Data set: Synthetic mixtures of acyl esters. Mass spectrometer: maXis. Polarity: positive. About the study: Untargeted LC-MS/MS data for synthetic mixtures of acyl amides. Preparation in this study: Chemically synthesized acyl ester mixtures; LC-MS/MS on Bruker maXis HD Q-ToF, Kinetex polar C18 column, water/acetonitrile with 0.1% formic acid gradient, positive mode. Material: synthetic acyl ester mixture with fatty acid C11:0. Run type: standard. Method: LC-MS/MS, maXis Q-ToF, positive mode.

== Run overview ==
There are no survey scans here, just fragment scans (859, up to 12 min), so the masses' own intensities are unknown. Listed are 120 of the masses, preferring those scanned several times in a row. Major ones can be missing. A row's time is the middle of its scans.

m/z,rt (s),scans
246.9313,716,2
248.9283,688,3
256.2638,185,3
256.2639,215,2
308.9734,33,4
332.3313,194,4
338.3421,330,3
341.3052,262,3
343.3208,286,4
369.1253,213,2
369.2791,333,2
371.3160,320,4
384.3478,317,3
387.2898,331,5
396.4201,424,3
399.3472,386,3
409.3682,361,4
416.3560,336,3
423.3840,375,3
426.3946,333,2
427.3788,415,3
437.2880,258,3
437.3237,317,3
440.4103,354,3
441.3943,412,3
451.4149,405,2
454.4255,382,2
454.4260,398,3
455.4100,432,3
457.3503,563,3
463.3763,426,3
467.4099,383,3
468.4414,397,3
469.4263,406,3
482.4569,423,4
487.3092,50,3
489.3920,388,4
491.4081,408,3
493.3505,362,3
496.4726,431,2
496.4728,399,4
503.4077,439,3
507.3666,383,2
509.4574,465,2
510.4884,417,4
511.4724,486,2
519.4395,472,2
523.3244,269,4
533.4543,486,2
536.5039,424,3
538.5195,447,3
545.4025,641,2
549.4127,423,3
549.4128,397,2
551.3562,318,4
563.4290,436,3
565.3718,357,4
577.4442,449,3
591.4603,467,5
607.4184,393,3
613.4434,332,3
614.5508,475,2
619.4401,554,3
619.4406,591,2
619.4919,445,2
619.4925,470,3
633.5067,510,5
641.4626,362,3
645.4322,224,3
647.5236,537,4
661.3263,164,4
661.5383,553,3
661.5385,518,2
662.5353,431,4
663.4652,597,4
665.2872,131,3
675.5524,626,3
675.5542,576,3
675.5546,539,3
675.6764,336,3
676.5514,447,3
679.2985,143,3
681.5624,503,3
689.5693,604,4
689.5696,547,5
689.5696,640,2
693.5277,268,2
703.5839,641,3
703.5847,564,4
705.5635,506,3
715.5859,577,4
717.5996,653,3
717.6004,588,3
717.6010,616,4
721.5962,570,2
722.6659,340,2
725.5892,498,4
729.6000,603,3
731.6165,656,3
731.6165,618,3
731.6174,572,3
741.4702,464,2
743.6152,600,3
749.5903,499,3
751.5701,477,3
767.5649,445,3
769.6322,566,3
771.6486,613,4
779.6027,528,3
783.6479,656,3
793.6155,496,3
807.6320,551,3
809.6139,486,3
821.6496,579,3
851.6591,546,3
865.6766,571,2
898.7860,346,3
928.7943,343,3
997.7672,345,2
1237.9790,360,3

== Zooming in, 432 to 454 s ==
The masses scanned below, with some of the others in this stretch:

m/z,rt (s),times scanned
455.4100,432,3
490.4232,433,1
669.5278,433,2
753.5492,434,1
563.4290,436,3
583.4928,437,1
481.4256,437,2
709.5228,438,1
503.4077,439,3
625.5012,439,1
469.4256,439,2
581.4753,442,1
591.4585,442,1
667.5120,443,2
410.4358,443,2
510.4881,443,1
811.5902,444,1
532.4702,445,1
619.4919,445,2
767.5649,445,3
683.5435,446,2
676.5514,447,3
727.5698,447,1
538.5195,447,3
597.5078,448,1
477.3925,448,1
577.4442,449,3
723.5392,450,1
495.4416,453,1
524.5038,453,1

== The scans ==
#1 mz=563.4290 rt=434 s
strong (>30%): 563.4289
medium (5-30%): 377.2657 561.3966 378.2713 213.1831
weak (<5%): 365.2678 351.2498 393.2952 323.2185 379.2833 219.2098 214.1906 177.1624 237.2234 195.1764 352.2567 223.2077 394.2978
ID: Tentative composition C32H60NaO6+. This scan alone may not settle the call.

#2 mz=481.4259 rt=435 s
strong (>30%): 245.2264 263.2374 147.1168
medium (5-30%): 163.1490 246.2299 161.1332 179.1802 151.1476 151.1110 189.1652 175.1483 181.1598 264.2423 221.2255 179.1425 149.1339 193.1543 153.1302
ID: [M+H]+ of C30H56O4; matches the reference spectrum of CCCCCCCCCCCC(=O)OC(CC=CCCCCCCCC(=O)O)CCCCCC. Branching and double-bond position are not determined by this spectrum.
Assigned peaks: m/z 263.2374 C18H31O+ | m/z 245.2264 C18H29+ | m/z 221.2255 C16H29+ | m/z 179.1802 C13H23+ | m/z 179.1425 C12H19O+ | m/z 175.1483 C13H19+ | m/z 163.1490 C12H19+ | m/z 161.1332 C12H17+ | m/z 151.1476 C11H19+ | m/z 151.1110 C10H15O+ | m/z 147.1168 C11H15+

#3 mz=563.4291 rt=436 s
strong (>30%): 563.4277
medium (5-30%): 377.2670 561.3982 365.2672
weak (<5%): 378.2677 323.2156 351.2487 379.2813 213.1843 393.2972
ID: Tentative composition C32H60NaO6+. This scan alone may not settle the call.

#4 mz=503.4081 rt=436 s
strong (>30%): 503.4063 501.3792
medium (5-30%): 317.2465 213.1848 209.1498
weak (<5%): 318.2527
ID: Elutes with scan 2, and the two masses fit one molecule, C30H56O4, as [M+H]+ there and [M+Na]+ here. The ion is then C30H56NaO4+.

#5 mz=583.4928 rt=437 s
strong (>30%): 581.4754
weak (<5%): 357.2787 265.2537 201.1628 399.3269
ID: Tentative composition C35H67O6+. This ion alone may not settle the call.

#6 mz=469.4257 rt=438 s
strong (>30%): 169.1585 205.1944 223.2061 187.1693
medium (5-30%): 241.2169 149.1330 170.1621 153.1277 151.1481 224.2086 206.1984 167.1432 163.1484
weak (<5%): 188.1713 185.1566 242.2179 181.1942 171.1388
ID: [M+H]+ of C29H56O4; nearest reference CCCCCCCCCCCCCCCCCCCC(=O)OC(CCCCCC)CC(=O)O, or a close isomer. Chain isomers are possible.
Assigned peaks: m/z 241.2169 C15H29O2+ | m/z 223.2061 C15H27O+ | m/z 205.1944 C15H25+ | m/z 187.1693 C11H23O2+ | m/z 169.1585 C11H21O+ | m/z 163.1484 C12H19+ | m/z 151.1481 C11H19+ | m/z 149.1330 C11H17+

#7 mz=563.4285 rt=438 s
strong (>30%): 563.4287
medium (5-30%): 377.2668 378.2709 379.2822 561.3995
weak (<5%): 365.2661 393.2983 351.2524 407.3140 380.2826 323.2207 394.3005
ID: Tentative composition C32H60NaO6+. This scan alone may not settle the call.
Assigned peaks: m/z 563.4287 precursor | m/z 407.3140 C23H44NaO4+ | m/z 393.2983 C22H42NaO4+ | m/z 379.2822 C21H40NaO4+ | m/z 377.2668 C21H38NaO4+ | m/z 365.2661 C20H38NaO4+ | m/z 351.2524 C21H35O4+

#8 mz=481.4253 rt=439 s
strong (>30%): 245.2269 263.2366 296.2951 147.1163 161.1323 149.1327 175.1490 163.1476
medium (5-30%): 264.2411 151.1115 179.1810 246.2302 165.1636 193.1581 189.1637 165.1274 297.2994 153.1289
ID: Level 2: C30H56O4 | [M+H]+ | CCCCCCCCCCCC(=O)OC(CC=CCCCCCCCC(=O)O)CCCCCC Branching and double-bond position are not determined by this spectrum.
Assigned peaks: m/z 263.2366 C18H31O+ | m/z 245.2269 C18H29+ | m/z 193.1581 C13H21O+ | m/z 189.1637 C14H21+ | m/z 175.1490 C13H19+ | m/z 165.1636 C12H21+ | m/z 165.1274 C11H17O+ | m/z 163.1476 C12H19+ | m/z 161.1323 C12H17+ | m/z 151.1115 C10H15O+ | m/z 149.1327 C11H17+ | m/z 147.1163 C11H15+

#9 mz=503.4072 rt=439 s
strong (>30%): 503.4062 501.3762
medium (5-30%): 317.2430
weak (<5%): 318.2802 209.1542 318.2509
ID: Elutes with scan 2, and together they fit one molecule, C30H56O4, as [M+H]+ there and [M+Na]+ here. The ion is then C30H56NaO4+.

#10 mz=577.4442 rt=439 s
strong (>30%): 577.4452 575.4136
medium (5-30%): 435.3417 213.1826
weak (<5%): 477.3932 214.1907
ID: Ion formula C33H62NaO6+; adduct and structure open. This scan alone may not settle the call.

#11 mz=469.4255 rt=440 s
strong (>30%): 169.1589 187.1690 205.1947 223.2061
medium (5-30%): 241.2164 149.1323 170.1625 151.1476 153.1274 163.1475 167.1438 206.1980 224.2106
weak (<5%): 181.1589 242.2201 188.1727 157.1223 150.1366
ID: [M+H]+ of C29H56O4; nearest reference C(CCCCCCCCCCCCCCC)CCCC(=O)OC(CCCCCC)CC(=O)O, or a close isomer. Chain isomers are possible.
Assigned peaks: m/z 241.2164 C15H29O2+ | m/z 223.2061 C15H27O+ | m/z 205.1947 C15H25+ | m/z 187.1690 C11H23O2+ | m/z 169.1589 C11H21O+ | m/z 163.1475 C12H19+ | m/z 151.1476 C11H19+ | m/z 149.1323 C11H17+

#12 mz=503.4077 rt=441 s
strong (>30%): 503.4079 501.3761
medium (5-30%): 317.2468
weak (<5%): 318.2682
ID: Comes out with scan 2, and together they fit one molecule, C30H56O4, as [M+H]+ there and [M+Na]+ here. That would make the ion C30H56NaO4+.

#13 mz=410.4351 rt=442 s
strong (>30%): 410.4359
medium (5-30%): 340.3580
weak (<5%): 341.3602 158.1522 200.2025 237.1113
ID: C27H56NO+; most likely C27H55NO as [M+H]+. No structure assigned.
Assigned peaks: m/z 410.4359 precursor | m/z 340.3580 C22H46NO+ (loss of C5H10)
Ranked candidates for C27H55NO [M+H]+: N-[(2R)-2-methylbutyl]docosanamide, CCCCCCCCCCCCCCCCCCCCCC(=O)NCC(C)CC: 0.14 | N-pentyldocosanamide, CCCCCCCCCCCCCCCCCCCCCC(=O)NCCCCC: 0.08 | CCCCCCCCCCCCCCCCCCCCCC(=O)NCCC(C)C (in silico): 0.04 | none of these: 0.74

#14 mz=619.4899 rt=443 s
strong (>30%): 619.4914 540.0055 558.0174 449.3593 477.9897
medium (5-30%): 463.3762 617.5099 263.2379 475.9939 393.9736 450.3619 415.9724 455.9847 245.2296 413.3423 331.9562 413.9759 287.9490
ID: Tentative composition C36H68NaO6+. The call may need more than this one scan.

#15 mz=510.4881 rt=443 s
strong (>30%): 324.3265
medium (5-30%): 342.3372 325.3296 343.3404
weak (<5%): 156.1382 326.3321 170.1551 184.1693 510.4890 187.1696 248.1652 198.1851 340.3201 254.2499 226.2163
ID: Ion formula C32H64NO3+; adduct and structure open.
Assigned peaks: m/z 510.4890 precursor | m/z 342.3372 C21H44NO2+ | m/z 324.3265 C21H42NO+

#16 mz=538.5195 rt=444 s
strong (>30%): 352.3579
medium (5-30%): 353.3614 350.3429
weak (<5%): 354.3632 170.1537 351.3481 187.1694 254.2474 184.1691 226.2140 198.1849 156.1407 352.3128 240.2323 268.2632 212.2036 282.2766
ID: C34H68NO3+; most likely C34H67NO3 as [M+H]+. No structure assigned. Class: Fatty Acyls.
Assigned peaks: m/z 352.3579 C23H46NO+ | m/z 350.3429 C23H44NO+

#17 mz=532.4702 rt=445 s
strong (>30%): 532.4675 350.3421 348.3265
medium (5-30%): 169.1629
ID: Ion formula C32H63NNaO3+; adduct and structure open. This ion alone may not settle the call.
Assigned peaks: m/z 532.4675 precursor | m/z 350.3421 C23H44NO+ | m/z 348.3265 C23H42NO+

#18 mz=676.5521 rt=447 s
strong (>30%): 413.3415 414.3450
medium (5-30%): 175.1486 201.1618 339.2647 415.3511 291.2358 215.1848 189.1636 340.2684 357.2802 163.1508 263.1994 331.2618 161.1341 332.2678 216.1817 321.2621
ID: C41H74NO6+; most likely C41H70O6 as [M+NH4]+. No structure assigned.
Assigned peaks: m/z 413.3415 C28H45O2+ | m/z 357.2802 C24H37O2+ | m/z 189.1636 C14H21+ | m/z 175.1486 C13H19+

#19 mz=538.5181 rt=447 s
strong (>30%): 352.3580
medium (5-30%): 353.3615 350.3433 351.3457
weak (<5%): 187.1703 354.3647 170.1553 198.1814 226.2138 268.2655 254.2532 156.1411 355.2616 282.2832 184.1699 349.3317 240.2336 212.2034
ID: Candidate ion formulas, none certain: C34H68NO3+ 0.28.

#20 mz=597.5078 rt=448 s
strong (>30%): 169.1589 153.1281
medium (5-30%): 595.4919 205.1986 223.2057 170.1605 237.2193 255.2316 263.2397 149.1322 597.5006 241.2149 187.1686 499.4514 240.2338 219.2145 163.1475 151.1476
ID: Tentative composition C36H69O6+. This scan alone may not settle the call.
Assigned peaks: m/z 499.4514 C34H59O2+ | m/z 255.2316 C16H31O2+ | m/z 223.2057 C15H27O+ | m/z 187.1686 C11H23O2+ | m/z 169.1589 C11H21O+ | m/z 163.1475 C12H19+ | m/z 153.1281 C10H17O+ | m/z 151.1476 C11H19+ | m/z 149.1322 C11H17+

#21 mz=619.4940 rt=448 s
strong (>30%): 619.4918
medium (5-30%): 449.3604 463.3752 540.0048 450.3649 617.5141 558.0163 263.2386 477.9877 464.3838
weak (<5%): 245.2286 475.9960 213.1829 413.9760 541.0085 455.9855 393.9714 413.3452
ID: Tentative composition C36H68NaO6+. This ion alone may not settle the call.

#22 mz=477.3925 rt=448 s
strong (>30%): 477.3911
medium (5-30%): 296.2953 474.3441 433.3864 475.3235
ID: Tentative composition C28H54NaO4+. This ion alone may not settle the call.

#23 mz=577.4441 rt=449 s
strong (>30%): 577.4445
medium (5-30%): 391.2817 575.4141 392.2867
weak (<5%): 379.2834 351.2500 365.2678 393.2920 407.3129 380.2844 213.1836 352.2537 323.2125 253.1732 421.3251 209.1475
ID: C33H62NaO6+; most likely C33H62O6 as [M+Na]+. No structure assigned. This scan alone may not settle the call.
Assigned peaks: m/z 577.4445 precursor | m/z 407.3129 C23H44NaO4+ | m/z 391.2817 C22H40NaO4+ | m/z 351.2500 C19H36NaO4+

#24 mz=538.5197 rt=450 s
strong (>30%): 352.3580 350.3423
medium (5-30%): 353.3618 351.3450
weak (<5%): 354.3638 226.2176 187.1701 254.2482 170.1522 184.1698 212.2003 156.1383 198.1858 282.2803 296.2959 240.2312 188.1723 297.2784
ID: C34H68NO3+; most likely C34H67NO3 as [M+H]+. No structure assigned. Class: Fatty Acyls.
Assigned peaks: m/z 352.3580 C23H46NO+ | m/z 350.3423 C23H44NO+

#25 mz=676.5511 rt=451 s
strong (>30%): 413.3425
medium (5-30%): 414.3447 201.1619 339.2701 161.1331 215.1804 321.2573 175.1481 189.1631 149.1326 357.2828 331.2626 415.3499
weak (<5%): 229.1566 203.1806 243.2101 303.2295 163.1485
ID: C41H74NO6+; most likely C41H70O6 as [M+NH4]+. No structure assigned.
Assigned peaks: m/z 413.3425 C28H45O2+ | m/z 331.2626 C22H35O2+ | m/z 321.2573 C24H33+ | m/z 243.2101 C18H27+ | m/z 215.1804 C16H23+ | m/z 189.1631 C14H21+ | m/z 175.1481 C13H19+ | m/z 163.1485 C12H19+ | m/z 161.1331 C12H17+ | m/z 149.1326 C11H17+

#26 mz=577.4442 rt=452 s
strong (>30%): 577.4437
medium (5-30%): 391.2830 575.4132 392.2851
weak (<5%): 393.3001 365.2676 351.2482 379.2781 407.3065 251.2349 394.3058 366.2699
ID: C33H62NaO6+; most likely C33H62O6 as [M+Na]+. No structure assigned. This scan alone may not settle the call.
Assigned peaks: m/z 577.4437 precursor | m/z 393.3001 C24H41O4+ | m/z 391.2830 C22H40NaO4+ | m/z 251.2349 C15H32NaO+

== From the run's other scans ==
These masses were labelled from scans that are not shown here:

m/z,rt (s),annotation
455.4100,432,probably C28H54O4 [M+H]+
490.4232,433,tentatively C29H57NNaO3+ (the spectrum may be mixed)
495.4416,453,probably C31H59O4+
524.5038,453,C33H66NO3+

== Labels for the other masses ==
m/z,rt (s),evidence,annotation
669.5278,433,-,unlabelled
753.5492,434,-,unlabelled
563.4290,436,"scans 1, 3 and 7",tentatively C32H60NaO6+
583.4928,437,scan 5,tentatively C35H67O6+
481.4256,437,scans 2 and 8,"putatively CCCCCCCCCCCC(=O)OC(CC=CCCCCCCCC(=O)O)CCCCCC or an isomer, C30H56O4 [M+H]+"
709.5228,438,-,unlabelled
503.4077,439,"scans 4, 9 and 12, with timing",probably [M+Na]+ of the molecule that gives 481.4256 (putatively CCCCCCCCCCCC(=O)OC(CC=CCCCCCCCC(=O)O)CCCCCC or an isomer)
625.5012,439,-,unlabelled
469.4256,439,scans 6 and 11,"tentatively CCCCCCCCCCCCCCCCCCCC(=O)OC(CCCCCC)CC(=O)O or an isomer, C29H56O4 [M+H]+"
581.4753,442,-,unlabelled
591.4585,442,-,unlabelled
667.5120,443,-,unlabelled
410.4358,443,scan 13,probably C27H55NO [M+H]+
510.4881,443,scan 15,C32H64NO3+
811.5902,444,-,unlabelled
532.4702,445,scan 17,probably C32H63NNaO3+
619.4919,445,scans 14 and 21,tentatively C36H68NaO6+
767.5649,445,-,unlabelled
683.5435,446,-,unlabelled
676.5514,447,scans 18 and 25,probably C41H70O6 [M+NH4]+
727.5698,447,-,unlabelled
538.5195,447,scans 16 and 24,probably C34H67NO3 [M+H]+
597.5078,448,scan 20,tentatively C36H69O6+
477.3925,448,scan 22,tentatively C28H54NaO4+
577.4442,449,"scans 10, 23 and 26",probably C33H62O6 [M+Na]+
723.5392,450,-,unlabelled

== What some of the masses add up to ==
- At 437 s, 2 masses probably come from one molecule, putatively CCCCCCCCCCCC(=O)OC(CC=CCCCCCCCC(=O)O)CCCCCC or an isomer (C30H56O4): 481.4256 [M+H]+ and 503.4077 [M+Na]+.